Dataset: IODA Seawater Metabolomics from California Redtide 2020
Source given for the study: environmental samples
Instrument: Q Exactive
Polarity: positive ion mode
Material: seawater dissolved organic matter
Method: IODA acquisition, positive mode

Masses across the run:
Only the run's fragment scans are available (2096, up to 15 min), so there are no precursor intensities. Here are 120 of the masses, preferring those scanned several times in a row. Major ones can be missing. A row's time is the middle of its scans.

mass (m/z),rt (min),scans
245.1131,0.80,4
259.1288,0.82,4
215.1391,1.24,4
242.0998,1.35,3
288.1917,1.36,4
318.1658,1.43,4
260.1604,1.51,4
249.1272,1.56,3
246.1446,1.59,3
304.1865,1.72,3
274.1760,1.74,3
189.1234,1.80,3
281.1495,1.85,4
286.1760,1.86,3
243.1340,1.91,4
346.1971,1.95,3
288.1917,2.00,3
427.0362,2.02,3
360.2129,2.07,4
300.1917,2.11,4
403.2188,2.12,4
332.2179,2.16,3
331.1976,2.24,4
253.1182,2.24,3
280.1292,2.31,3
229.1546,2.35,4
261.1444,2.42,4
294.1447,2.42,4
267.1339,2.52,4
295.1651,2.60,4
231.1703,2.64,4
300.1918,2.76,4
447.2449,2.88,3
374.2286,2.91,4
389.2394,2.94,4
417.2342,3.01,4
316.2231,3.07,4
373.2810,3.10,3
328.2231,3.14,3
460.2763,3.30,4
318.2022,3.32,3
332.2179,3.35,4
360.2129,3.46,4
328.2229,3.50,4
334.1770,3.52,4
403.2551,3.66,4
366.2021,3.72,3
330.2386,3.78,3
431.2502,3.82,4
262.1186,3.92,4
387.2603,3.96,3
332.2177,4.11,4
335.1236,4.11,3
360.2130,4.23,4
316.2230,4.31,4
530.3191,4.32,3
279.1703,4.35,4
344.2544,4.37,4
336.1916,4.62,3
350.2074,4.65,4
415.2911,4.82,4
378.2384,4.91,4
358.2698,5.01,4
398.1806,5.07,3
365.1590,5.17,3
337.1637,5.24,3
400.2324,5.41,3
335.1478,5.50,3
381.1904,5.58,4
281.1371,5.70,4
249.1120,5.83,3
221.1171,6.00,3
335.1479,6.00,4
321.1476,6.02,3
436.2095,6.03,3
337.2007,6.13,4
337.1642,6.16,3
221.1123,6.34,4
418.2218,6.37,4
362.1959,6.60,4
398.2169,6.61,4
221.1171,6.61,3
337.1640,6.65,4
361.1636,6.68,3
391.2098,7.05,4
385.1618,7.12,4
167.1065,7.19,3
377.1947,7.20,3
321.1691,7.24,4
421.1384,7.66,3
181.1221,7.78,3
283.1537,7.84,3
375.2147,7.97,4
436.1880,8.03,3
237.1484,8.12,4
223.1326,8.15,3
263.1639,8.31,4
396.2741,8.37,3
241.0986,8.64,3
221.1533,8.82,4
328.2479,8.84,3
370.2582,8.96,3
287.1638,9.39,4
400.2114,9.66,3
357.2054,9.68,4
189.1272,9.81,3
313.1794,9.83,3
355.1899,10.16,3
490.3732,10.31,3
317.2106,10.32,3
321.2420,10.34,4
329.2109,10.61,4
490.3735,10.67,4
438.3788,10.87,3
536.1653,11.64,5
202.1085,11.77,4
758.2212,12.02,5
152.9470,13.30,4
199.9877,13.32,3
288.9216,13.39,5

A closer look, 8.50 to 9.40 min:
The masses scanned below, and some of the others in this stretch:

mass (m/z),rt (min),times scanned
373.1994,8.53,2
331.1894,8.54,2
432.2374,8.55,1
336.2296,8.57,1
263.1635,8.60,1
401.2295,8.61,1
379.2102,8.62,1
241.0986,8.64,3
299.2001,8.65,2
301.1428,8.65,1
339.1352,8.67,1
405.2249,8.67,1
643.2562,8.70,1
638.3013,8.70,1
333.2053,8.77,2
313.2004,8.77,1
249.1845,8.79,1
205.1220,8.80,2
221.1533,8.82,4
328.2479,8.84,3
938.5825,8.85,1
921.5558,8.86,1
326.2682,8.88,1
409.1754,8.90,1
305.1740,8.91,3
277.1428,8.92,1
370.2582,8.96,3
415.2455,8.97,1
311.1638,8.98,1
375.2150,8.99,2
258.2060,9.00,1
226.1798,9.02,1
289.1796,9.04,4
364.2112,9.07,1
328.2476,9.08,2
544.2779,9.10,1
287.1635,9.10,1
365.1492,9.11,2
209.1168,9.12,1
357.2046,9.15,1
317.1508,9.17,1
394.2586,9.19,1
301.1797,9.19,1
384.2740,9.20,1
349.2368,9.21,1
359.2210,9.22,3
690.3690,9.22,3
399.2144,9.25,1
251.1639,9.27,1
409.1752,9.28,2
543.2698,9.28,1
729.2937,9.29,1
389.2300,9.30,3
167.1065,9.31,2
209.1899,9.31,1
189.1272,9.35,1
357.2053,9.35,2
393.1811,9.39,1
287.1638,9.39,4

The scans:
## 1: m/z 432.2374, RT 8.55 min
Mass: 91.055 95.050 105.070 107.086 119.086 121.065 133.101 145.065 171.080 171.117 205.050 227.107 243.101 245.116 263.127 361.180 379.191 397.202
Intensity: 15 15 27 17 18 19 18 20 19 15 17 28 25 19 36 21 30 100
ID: Ion C24H34NO6+, likely [M+NH4]+ of C24H30O6; structure open. Estimated probability 0.93.
Peaks: 397.202 C24H29O5+ loss of H2O + NH3; 379.191 C24H27O4+ loss of 2 H2O + NH3; 361.180 C24H25O3+; 263.127 C15H19O4+; 243.101 C15H15O3+; 227.107 C15H15O2+; 205.050 C11H9O4+; 171.117 C13H15+; 171.080 C12H11O+; 145.065 C10H9O+; 133.101 C10H13+; 121.065 C8H9O+; 119.086 C9H11+; 107.086 C8H11+; 105.070 C8H9+; 95.050 C6H7O+; 91.055 C7H7+

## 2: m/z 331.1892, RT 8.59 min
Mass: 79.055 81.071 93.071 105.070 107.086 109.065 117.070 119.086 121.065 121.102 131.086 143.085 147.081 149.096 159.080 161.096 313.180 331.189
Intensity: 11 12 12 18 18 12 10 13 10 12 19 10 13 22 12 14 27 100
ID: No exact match. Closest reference: Exemestane, C=C1CC2C(CCC3(C)C(=O)CCC23)C2(C)C=CC(=O)C=C12 ([M+H]+ 297.1849), shifted by +34.0055 (+H2O2). That gives C20H26O4 ([M+H]+). The link is tentative.
Peaks: 331.189 C20H27O4+ (precursor); 313.180 C20H25O3+ loss of H2O; 161.096 C11H13O+; 159.080 C11H11O+; 149.096 C10H13O+; 147.081 C10H11O+; 143.085 C11H11+; 131.086 C10H11+; 121.102 C9H13+; 121.065 C8H9O+; 119.086 C9H11+; 109.065 C7H9O+; 107.086 C8H11+; 105.070 C8H9+; 93.071 C7H9+; 81.071 C6H9+; 79.055 C6H7+

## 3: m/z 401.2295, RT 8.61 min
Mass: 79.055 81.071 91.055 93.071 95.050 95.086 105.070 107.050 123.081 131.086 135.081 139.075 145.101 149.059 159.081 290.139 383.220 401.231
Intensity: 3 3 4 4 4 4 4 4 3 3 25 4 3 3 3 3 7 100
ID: Ion C22H34NaO5+, likely [M+Na]+ of C22H34O5; structure open. Estimated probability 0.94.
Peaks: 401.231 C22H34NaO5+ (precursor); 383.220 C22H32NaO4+ loss of H2O; 159.081 C11H11O+; 149.059 C9H9O2+; 145.101 C11H13+; 139.075 C8H11O2+; 135.081 C9H11O+; 131.086 C10H11+; 123.081 C8H11O+; 107.050 C7H7O+; 105.070 C8H9+; 95.086 C7H11+; 95.050 C6H7O+; 93.071 C7H9+; 91.055 C7H7+; 81.071 C6H9+; 79.055 C6H7+

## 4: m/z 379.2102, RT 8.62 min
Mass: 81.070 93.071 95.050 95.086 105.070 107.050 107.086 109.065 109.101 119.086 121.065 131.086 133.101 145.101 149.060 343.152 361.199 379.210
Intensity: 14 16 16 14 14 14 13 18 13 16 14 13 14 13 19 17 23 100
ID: Ion C21H31O6+, likely [M+H]+ of C21H30O6; structure open. Estimated probability 0.78.
Peaks: 379.210 C21H31O6+ (precursor); 149.060 C9H9O2+; 145.101 C11H13+; 133.101 C10H13+; 131.086 C10H11+; 121.065 C8H9O+; 119.086 C9H11+; 109.101 C8H13+; 109.065 C7H9O+; 107.086 C8H11+; 107.050 C7H7O+; 105.070 C8H9+; 95.086 C7H11+; 95.050 C6H7O+; 93.071 C7H9+; 81.070 C6H9+

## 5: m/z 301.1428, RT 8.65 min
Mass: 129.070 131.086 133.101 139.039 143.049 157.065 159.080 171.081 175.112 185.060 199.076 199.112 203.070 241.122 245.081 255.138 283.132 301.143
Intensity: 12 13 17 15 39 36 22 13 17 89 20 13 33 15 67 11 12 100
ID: The ion is C18H21O4+. Estimated probability 0.98.
Peaks: 301.143 C18H21O4+ (precursor); 283.132 C18H19O3+ loss of H2O; 255.138 C17H19O2+ loss of CH2O2; 245.081 C14H13O4+ loss of C4H8; 241.122 C16H17O2+ loss of C2H4O2; 203.070 C12H11O3+ loss of C6H10O; 199.112 C14H15O+; 199.076 C13H11O2+; 185.060 C12H9O2+; 175.112 C12H15O+; 171.081 C12H11O+; 159.080 C11H11O+; 157.065 C11H9O+; 143.049 C10H7O+; 139.039 C7H7O3+; 133.101 C10H13+; 131.086 C10H11+; 129.070 C10H9+

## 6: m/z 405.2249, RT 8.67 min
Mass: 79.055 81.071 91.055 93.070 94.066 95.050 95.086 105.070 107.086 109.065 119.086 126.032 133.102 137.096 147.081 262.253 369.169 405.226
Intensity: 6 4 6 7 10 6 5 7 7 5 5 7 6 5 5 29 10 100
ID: Tentative composition C21H34NaO6+. This ion alone may not settle the call. Estimated probability 0.59.
Peaks: 405.226 C21H34NaO6+ (precursor); 147.081 C10H11O+; 137.096 C9H13O+; 133.102 C10H13+; 126.032 C6H6O3+•; 119.086 C9H11+; 109.065 C7H9O+; 107.086 C8H11+; 105.070 C8H9+; 95.086 C7H11+; 95.050 C6H7O+; 93.070 C7H9+; 91.055 C7H7+; 81.071 C6H9+; 79.055 C6H7+

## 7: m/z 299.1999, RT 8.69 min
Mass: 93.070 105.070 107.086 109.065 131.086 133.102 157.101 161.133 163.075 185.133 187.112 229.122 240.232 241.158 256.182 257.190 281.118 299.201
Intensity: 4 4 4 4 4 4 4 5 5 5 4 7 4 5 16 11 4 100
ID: The ion is C20H27O2+. Estimated probability 1.00.
Peaks: 299.201 C20H27O2+ (precursor); 257.190 C18H25O+ loss of C2H2O; 256.182 C18H24O+•; 241.158 C17H21O+ loss of C3H6O; 229.122 C15H17O2+ loss of C5H10; 187.112 C13H15O+; 185.133 C14H17+; 163.075 C10H11O2+; 161.133 C12H17+; 157.101 C12H13+; 133.102 C10H13+; 131.086 C10H11+; 109.065 C7H9O+; 107.086 C8H11+; 105.070 C8H9+; 93.070 C7H9+

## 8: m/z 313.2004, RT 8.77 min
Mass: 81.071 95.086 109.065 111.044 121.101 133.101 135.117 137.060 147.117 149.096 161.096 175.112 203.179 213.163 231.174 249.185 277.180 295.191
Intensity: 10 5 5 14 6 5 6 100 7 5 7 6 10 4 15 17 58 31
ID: The ion is C17H29O5+. Estimated probability 0.99.
Peaks: 295.191 C17H27O4+ loss of H2O; 277.180 C17H25O3+ loss of 2 H2O; 249.185 C16H25O2+ loss of CH2O2 + H2O; 231.174 C16H23O+; 213.163 C16H21+; 203.179 C15H23+; 161.096 C11H13O+; 149.096 C10H13O+; 147.117 C11H15+; 137.060 C8H9O2+; 135.117 C10H15+; 133.101 C10H13+; 121.101 C9H13+; 111.044 C6H7O2+; 109.065 C7H9O+; 95.086 C7H11+; 81.071 C6H9+

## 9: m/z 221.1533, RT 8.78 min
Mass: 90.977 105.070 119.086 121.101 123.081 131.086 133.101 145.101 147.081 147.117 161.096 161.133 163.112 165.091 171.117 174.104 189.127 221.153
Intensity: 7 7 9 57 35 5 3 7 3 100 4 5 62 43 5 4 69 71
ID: The ion is C14H21O2+. Estimated probability 1.00.
Peaks: 221.153 C14H21O2+ (precursor); 189.127 C13H17O+ loss of CH4O; 171.117 C13H15+; 165.091 C10H13O2+ loss of C4H8; 163.112 C11H15O+ loss of C3H6O; 161.133 C12H17+ loss of C2H4O2; 147.117 C11H15+ loss of C3H6O2; 145.101 C11H13+ loss of C3H8O2; 131.086 C10H11+ loss of C4H10O2; 123.081 C8H11O+ loss of C6H10O; 121.101 C9H13+; 119.086 C9H11+; 105.070 C8H9+

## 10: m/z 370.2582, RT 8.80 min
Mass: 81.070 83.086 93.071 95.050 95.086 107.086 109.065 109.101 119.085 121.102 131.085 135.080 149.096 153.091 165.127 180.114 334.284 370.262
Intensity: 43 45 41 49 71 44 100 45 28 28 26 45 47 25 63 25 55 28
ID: Ion C20H36NO5+, likely [M+NH4]+ of C20H32O5; structure open. Estimated probability 0.94.
Peaks: 370.262 C20H36NO5+ (precursor); 180.114 C11H16O2+•; 165.127 C11H17O+; 153.091 C9H13O2+; 149.096 C10H13O+; 135.080 C9H11O+; 131.085 C10H11+; 121.102 C9H13+; 119.085 C9H11+; 109.101 C8H13+; 109.065 C7H9O+; 107.086 C8H11+; 95.086 C7H11+; 95.050 C6H7O+; 93.071 C7H9+; 83.086 C6H11+; 81.070 C6H9+

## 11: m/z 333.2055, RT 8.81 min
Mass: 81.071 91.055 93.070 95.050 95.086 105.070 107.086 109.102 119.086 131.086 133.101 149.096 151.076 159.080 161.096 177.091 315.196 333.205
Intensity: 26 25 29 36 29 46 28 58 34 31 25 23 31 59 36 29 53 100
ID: The ion is C20H29O4+. Estimated probability 1.00.
Peaks: 333.205 C20H29O4+ (precursor); 315.196 C20H27O3+ loss of H2O; 177.091 C11H13O2+; 161.096 C11H13O+; 159.080 C11H11O+; 151.076 C9H11O2+; 149.096 C10H13O+; 133.101 C10H13+; 131.086 C10H11+; 119.086 C9H11+; 109.102 C8H13+; 107.086 C8H11+; 105.070 C8H9+; 95.086 C7H11+; 95.050 C6H7O+; 93.070 C7H9+; 91.055 C7H7+; 81.071 C6H9+

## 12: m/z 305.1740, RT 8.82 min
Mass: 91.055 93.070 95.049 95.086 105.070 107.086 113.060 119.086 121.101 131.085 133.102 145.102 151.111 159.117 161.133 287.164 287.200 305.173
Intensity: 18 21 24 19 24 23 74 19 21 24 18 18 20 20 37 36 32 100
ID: The ion is C18H25O4+. Estimated probability 0.99.
Peaks: 305.173 C18H25O4+ (precursor); 287.164 C18H23O3+ loss of H2O; 161.133 C12H17+; 159.117 C12H15+; 151.111 C10H15O+; 145.102 C11H13+; 133.102 C10H13+; 131.085 C10H11+; 121.101 C9H13+; 119.086 C9H11+; 113.060 C6H9O2+; 107.086 C8H11+; 105.070 C8H9+; 95.086 C7H11+; 95.049 C6H7O+; 93.070 C7H9+; 91.055 C7H7+

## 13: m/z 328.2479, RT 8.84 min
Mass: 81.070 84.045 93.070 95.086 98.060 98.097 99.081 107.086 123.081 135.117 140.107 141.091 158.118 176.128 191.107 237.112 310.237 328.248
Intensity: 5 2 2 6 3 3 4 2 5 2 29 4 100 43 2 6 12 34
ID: [M+H]+ of C18H33NO4; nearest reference C1CCCC(=O)NC(CC(C)C)C(O)CC(=O)OC(C)CCC1, or a close isomer.
Peaks: 328.248 C18H34NO4+ (precursor); 310.237 C18H32NO3+ loss of H2O; 176.128 C8H18NO3+; 158.118 C8H16NO2+; 140.107 C8H14NO+; 135.117 C10H15+; 123.081 C8H11O+; 107.086 C8H11+

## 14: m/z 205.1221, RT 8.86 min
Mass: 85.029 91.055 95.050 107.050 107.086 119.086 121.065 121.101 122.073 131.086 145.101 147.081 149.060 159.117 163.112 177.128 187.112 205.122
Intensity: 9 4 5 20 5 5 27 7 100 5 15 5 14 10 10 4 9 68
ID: The ion is C13H17O2+. Estimated probability 1.00.
Peaks: 205.122 C13H17O2+ (precursor); 187.112 C13H15O+ loss of H2O; 177.128 C12H17O+ loss of CO; 163.112 C11H15O+ loss of C2H2O; 159.117 C12H15+ loss of CH2O2; 149.060 C9H9O2+ loss of C4H8; 147.081 C10H11O+ loss of C3H6O; 145.101 C11H13+ loss of C2H4O2; 131.086 C10H11+ loss of C3H6O2; 122.073 C8H10O+•; 121.101 C9H13+ loss of C4H4O2; 121.065 C8H9O+ loss of C5H8O; 119.086 C9H11+ loss of C4H6O2; 107.086 C8H11+ loss of C5H6O2; 107.050 C7H7O+ loss of C6H10O; 95.050 C6H7O+; 91.055 C7H7+; 85.029 C4H5O2+

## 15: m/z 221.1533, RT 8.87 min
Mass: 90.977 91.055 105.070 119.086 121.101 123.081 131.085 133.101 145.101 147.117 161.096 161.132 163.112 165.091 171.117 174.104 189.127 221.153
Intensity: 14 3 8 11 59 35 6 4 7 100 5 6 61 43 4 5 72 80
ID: The ion is C14H21O2+. Estimated probability 1.00.
Peaks: 221.153 C14H21O2+ (precursor); 189.127 C13H17O+ loss of CH4O; 171.117 C13H15+; 165.091 C10H13O2+ loss of C4H8; 163.112 C11H15O+ loss of C3H6O; 161.132 C12H17+ loss of C2H4O2; 161.096 C11H13O+ loss of C3H8O; 147.117 C11H15+ loss of C3H6O2; 145.101 C11H13+ loss of C3H8O2; 131.085 C10H11+ loss of C4H10O2; 123.081 C8H11O+ loss of C6H10O; 121.101 C9H13+; 119.086 C9H11+; 105.070 C8H9+

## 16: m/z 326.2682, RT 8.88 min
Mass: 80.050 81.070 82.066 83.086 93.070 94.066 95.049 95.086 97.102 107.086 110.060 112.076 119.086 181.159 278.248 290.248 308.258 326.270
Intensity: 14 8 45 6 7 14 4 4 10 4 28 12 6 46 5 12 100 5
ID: The ion is C19H36NO3+. Estimated probability 0.99.
Peaks: 326.270 C19H36NO3+ (precursor); 308.258 C19H34NO2+ loss of H2O; 290.248 C19H32NO+ loss of 2 H2O; 278.248 C18H32NO+ loss of CH4O2; 181.159 C12H21O+; 119.086 C9H11+; 112.076 C6H10NO+; 110.060 C6H8NO+; 107.086 C8H11+; 97.102 C7H13+; 95.086 C7H11+; 94.066 C6H8N+; 93.070 C7H9+; 83.086 C6H11+; 82.066 C5H8N+; 81.070 C6H9+; 80.050 C5H6N+

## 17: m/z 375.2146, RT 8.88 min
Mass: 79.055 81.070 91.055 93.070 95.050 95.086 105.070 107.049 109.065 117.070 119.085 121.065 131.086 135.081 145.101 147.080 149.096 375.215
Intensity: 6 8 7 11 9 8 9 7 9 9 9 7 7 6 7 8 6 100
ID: Appears at about the same time as scan 10, and the two masses fit one molecule, C20H32O5, as [M+NH4]+ there and [M+Na]+ here. So this ion is probably C20H32NaO5+.
Peaks: 375.215 C20H32NaO5+ (precursor); 149.096 C10H13O+; 147.080 C10H11O+; 145.101 C11H13+; 135.081 C9H11O+; 131.086 C10H11+; 121.065 C8H9O+; 119.085 C9H11+; 117.070 C9H9+; 109.065 C7H9O+; 107.049 C7H7O+; 105.070 C8H9+; 95.086 C7H11+; 95.050 C6H7O+; 93.070 C7H9+; 91.055 C7H7+; 81.070 C6H9+; 79.055 C6H7+

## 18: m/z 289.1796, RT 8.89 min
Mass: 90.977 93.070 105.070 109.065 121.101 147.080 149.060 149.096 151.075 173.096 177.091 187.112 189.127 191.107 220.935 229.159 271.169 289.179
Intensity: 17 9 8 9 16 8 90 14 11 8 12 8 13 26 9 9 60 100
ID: The ion is C18H25O3+. Estimated probability 1.00.
Peaks: 289.179 C18H25O3+ (precursor); 271.169 C18H23O2+ loss of H2O; 229.159 C16H21O+ loss of C2H4O2; 191.107 C12H15O2+ loss of C6H10O; 189.127 C13H17O+; 187.112 C13H15O+; 177.091 C11H13O2+; 173.096 C12H13O+; 151.075 C9H11O2+; 149.096 C10H13O+; 149.060 C9H9O2+; 147.080 C10H11O+; 121.101 C9H13+; 109.065 C7H9O+; 105.070 C8H9+; 93.070 C7H9+

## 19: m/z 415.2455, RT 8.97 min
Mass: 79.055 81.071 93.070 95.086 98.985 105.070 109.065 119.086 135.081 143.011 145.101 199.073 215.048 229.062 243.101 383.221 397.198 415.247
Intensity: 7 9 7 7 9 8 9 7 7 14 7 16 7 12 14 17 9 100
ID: Ion C23H36NaO5+, likely [M+Na]+ of C23H36O5; structure open. Estimated probability 0.76.
Peaks: 415.247 C23H36NaO5+ (precursor); 383.221 C22H32NaO4+ loss of CH4O; 199.073 C11H12NaO2+; 145.101 C11H13+; 143.011 C7H4NaO2+; 135.081 C9H11O+; 119.086 C9H11+; 109.065 C7H9O+; 105.070 C8H9+; 95.086 C7H11+; 93.070 C7H9+; 81.071 C6H9+; 79.055 C6H7+

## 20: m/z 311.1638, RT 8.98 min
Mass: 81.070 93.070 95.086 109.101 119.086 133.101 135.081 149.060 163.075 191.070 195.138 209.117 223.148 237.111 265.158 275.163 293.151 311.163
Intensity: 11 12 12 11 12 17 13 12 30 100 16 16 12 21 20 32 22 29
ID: The ion is C20H23O3+. Estimated probability 0.99.
Peaks: 311.163 C20H23O3+ (precursor); 265.158 C19H21O+ loss of CH2O2; 223.148 C17H19+ loss of C3H4O3; 209.117 C12H17O3+; 195.138 C12H19O2+; 191.070 C11H11O3+; 163.075 C10H11O2+; 149.060 C9H9O2+; 135.081 C9H11O+; 133.101 C10H13+; 119.086 C9H11+; 109.101 C8H13+; 95.086 C7H11+; 93.070 C7H9+; 81.070 C6H9+
Structure candidates for C20H24O4 [M+H-H2O]+, most likely first: Crocetin, CC(C=CC=C(C)C(=O)O)=CC=CC=C(C)C=CC=C(C)C(=O)O, p=0.17; something else, p=0.83

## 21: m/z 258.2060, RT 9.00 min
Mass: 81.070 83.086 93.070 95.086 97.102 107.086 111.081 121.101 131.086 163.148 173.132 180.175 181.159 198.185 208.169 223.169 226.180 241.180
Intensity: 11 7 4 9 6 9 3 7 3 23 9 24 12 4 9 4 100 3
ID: The ion is C14H28NO3+. Estimated probability 1.00. Class: Fatty Acyls.
Peaks: 226.180 C13H24NO2+ loss of CH4O; 223.169 C14H23O2+ loss of H2O + NH3; 208.169 C13H22NO+; 198.185 C12H24NO+ loss of C2H4O2; 181.159 C12H21O+ loss of C2H7NO2; 180.175 C12H22N+ loss of C2H6O3; 173.132 C13H17+; 163.148 C12H19+; 121.101 C9H13+; 107.086 C8H11+; 97.102 C7H13+; 95.086 C7H11+; 83.086 C6H11+; 81.070 C6H9+

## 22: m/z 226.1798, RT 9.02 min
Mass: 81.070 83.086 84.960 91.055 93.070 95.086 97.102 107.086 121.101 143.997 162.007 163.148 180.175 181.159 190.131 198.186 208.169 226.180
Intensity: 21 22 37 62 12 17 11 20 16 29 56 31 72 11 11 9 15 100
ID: The ion is C13H24NO2+. Estimated probability 1.00.
Peaks: 226.180 C13H24NO2+ (precursor); 208.169 C13H22NO+ loss of H2O; 198.186 C12H24NO+ loss of CO; 181.159 C12H21O+ loss of CH3NO; 180.175 C12H22N+ loss of CH2O2; 163.148 C12H19+ loss of CH5NO2; 121.101 C9H13+; 107.086 C8H11+; 97.102 C7H13+; 95.086 C7H11+; 93.070 C7H9+; 91.055 C7H7+; 83.086 C6H11+; 81.070 C6H9+
Structure candidates, most likely first: 13-amino-13-oxotridecanoic acid, NC(=O)CCCCCCCCCCCC(=O)O as [M+H-H2O]+ (in silico), p=0.07; 12-cyanododecanoic acid, N#CCCCCCCCCCCCC(=O)O as [M+H]+, p=0.04; something else, p=0.89

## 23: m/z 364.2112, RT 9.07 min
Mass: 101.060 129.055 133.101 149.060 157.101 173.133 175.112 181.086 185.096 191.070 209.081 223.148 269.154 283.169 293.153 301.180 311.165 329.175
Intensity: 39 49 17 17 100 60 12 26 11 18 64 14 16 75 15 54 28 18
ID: The ion is C20H30NO5+. Estimated probability 0.99.
Peaks: 329.175 C20H25O4+ loss of H2O + NH3; 311.165 C20H23O3+ loss of 2 H2O + NH3; 301.180 C19H25O3+ loss of CH5NO2; 293.153 C20H21O2+; 283.169 C19H23O2+; 269.154 C18H21O2+; 223.148 C17H19+; 209.081 C11H13O4+; 191.070 C11H11O3+; 185.096 C13H13O+; 181.086 C10H13O3+; 175.112 C12H15O+; 173.133 C13H17+; 157.101 C12H13+; 149.060 C9H9O2+; 133.101 C10H13+; 129.055 C6H9O3+; 101.060 C5H9O2+

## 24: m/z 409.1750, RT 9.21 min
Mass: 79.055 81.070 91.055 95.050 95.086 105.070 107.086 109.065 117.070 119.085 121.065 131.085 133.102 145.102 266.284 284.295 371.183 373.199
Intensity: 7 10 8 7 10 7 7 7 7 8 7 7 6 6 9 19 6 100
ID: Tentative composition C20H31ClNaO5+. Estimated probability 0.65.
Peaks: 373.199 C20H30NaO5+ loss of HCl; 145.102 C11H13+; 133.102 C10H13+; 131.085 C10H11+; 121.065 C8H9O+; 119.085 C9H11+; 117.070 C9H9+; 109.065 C7H9O+; 107.086 C8H11+; 105.070 C8H9+; 95.086 C7H11+; 95.050 C6H7O+; 91.055 C7H7+; 81.070 C6H9+; 79.055 C6H7+

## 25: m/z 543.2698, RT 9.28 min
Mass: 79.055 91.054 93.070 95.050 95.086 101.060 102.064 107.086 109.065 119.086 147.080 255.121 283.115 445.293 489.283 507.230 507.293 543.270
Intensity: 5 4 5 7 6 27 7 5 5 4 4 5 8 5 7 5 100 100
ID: Losses from the precursor: HCl to 507.293. By mass alone: 107.086 C8H11+, 101.060 C5H9O2+, 95.086 C7H11+, 95.050 C6H7O+, 93.070 C7H9+.

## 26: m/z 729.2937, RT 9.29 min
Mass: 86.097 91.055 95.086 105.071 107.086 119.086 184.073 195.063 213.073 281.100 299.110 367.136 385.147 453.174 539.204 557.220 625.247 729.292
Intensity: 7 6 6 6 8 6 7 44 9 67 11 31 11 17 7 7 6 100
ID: By mass alone: 119.086 C9H11+, 107.086 C8H11+, 105.071 C8H9+, 95.086 C7H11+, 91.055 C7H7+.

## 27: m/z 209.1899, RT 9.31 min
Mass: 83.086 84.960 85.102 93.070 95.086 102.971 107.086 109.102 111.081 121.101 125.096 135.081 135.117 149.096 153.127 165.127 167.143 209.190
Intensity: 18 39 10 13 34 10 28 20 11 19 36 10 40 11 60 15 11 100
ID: The ion is C14H25O+. Estimated probability 1.00.
Peaks: 209.190 C14H25O+ (precursor); 167.143 C11H19O+ loss of C3H6; 165.127 C11H17O+ loss of C3H8; 153.127 C10H17O+ loss of C4H8; 135.117 C10H15+ loss of C4H10O; 125.096 C8H13O+ loss of C6H12; 121.101 C9H13+ loss of C5H12O; 111.081 C7H11O+ loss of C7H14; 109.102 C8H13+; 107.086 C8H11+; 95.086 C7H11+; 93.070 C7H9+; 85.102 C6H13+; 83.086 C6H11+

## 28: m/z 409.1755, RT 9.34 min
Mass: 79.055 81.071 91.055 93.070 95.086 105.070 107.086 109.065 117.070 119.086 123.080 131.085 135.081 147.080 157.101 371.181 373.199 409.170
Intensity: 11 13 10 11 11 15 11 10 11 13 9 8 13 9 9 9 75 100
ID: Losses from the precursor: HCl to 373.199. By mass alone: 135.081 C9H11O+, 131.085 C10H11+, 119.086 C9H11+, 117.070 C9H9+, 109.065 C7H9O+, 107.086 C8H11+, 105.070 C8H9+, 95.086 C7H11+, 93.070 C7H9+, 91.055 C7H7+, 81.071 C6H9+, 79.055 C6H7+.

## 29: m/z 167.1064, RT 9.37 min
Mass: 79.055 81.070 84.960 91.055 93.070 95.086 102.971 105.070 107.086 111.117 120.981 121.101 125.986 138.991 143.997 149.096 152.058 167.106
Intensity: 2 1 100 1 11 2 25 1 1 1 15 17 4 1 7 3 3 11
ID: Tentative composition C10H15O2+. Some main peaks are unassigned, so the spectrum may be mixed.

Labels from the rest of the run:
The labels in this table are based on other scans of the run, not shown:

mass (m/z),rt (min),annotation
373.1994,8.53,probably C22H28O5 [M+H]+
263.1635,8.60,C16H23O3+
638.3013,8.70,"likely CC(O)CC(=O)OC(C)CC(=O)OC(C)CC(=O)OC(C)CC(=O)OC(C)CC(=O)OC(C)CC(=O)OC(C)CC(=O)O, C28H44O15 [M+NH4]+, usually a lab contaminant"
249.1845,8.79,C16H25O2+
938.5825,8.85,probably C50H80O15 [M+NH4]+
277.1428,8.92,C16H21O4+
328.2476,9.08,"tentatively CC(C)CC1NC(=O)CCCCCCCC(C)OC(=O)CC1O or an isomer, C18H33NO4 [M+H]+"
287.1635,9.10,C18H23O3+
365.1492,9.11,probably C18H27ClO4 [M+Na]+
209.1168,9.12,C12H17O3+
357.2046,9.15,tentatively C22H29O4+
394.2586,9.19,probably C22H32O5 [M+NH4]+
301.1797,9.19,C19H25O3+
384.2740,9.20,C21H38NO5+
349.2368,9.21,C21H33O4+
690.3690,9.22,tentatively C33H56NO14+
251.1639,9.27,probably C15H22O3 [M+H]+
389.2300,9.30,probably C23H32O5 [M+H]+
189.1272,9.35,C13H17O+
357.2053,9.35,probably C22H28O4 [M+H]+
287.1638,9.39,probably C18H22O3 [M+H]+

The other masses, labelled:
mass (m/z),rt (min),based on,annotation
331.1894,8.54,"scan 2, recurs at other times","probably C20H26O4 [M+H]+ (perhaps background, or a peak's tail)"
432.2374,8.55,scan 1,probably C24H30O6 [M+NH4]+
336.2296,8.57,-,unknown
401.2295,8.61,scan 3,probably C22H34O5 [M+Na]+
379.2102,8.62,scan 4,probably C21H30O6 [M+H]+
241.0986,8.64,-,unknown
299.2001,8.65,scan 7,C20H27O2+
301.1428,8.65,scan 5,C18H21O4+
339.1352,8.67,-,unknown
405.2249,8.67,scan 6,tentatively C21H34NaO6+
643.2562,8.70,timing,"probably [M+Na]+ of the molecule that gives 638.3013 (C28H44O15), usually a lab contaminant"
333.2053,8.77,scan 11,C20H29O4+
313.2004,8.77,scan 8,C17H29O5+
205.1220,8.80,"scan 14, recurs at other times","C13H17O2+ (perhaps background, or a peak's tail)"
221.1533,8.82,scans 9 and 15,C14H21O2+
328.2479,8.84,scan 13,"tentatively CC(C)CC1NC(=O)CCCCCCCC(C)OC(=O)CC1O or an isomer, C18H33NO4 [M+H]+"
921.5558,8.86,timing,probably [M+H]+ of the molecule that gives 938.5825 (C50H80O15)
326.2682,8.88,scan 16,C19H36NO3+
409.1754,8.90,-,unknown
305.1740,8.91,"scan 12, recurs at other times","C18H25O4+ (perhaps background, or a peak's tail)"
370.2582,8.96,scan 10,probably C20H32O5 [M+NH4]+
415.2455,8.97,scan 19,probably C23H36O5 [M+Na]+
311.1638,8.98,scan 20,C20H23O3+
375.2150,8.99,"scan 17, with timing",probably [M+Na]+ of the molecule that gives 370.2582 (C20H32O5)
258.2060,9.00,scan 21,C14H28NO3+
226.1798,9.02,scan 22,C13H24NO2+
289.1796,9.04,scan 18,C18H25O3+
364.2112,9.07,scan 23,C20H30NO5+
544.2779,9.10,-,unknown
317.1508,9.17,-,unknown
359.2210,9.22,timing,probably [M+H-H2O]+ of the molecule that gives 394.2586 (C22H32O5)
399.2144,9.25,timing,probably [M+Na]+ of the molecule that gives 394.2586 (C22H32O5)
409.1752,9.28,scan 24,tentatively C20H31ClNaO5+
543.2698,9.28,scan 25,unknown
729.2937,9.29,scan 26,unknown
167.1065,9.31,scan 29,tentatively C10H15O2+ (the spectrum may be mixed)
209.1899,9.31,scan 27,C14H25O+
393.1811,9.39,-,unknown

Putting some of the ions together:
- At 8.70 min, 2 masses probably come from one molecule, likely CC(O)CC(=O)OC(C)CC(=O)OC(C)CC(=O)OC(C)CC(=O)OC(C)CC(=O)OC(C)CC(=O)OC(C)CC(=O)O (C28H44O15), usually a lab contaminant: 638.3013 [M+NH4]+ and 643.2562 [M+Na]+.
- At 8.85 min, 2 masses probably come from one molecule, C50H80O15: 938.5825 [M+NH4]+ and 921.5558 [M+H]+.
- At 8.96 min, 2 masses probably come from one molecule, C20H32O5: 370.2582 [M+NH4]+ and 375.2150 [M+Na]+.
- At 9.19 min, 3 masses probably come from one molecule, C22H32O5: 394.2586 [M+NH4]+, 399.2144 [M+Na]+ and 359.2210 [M+H-H2O]+.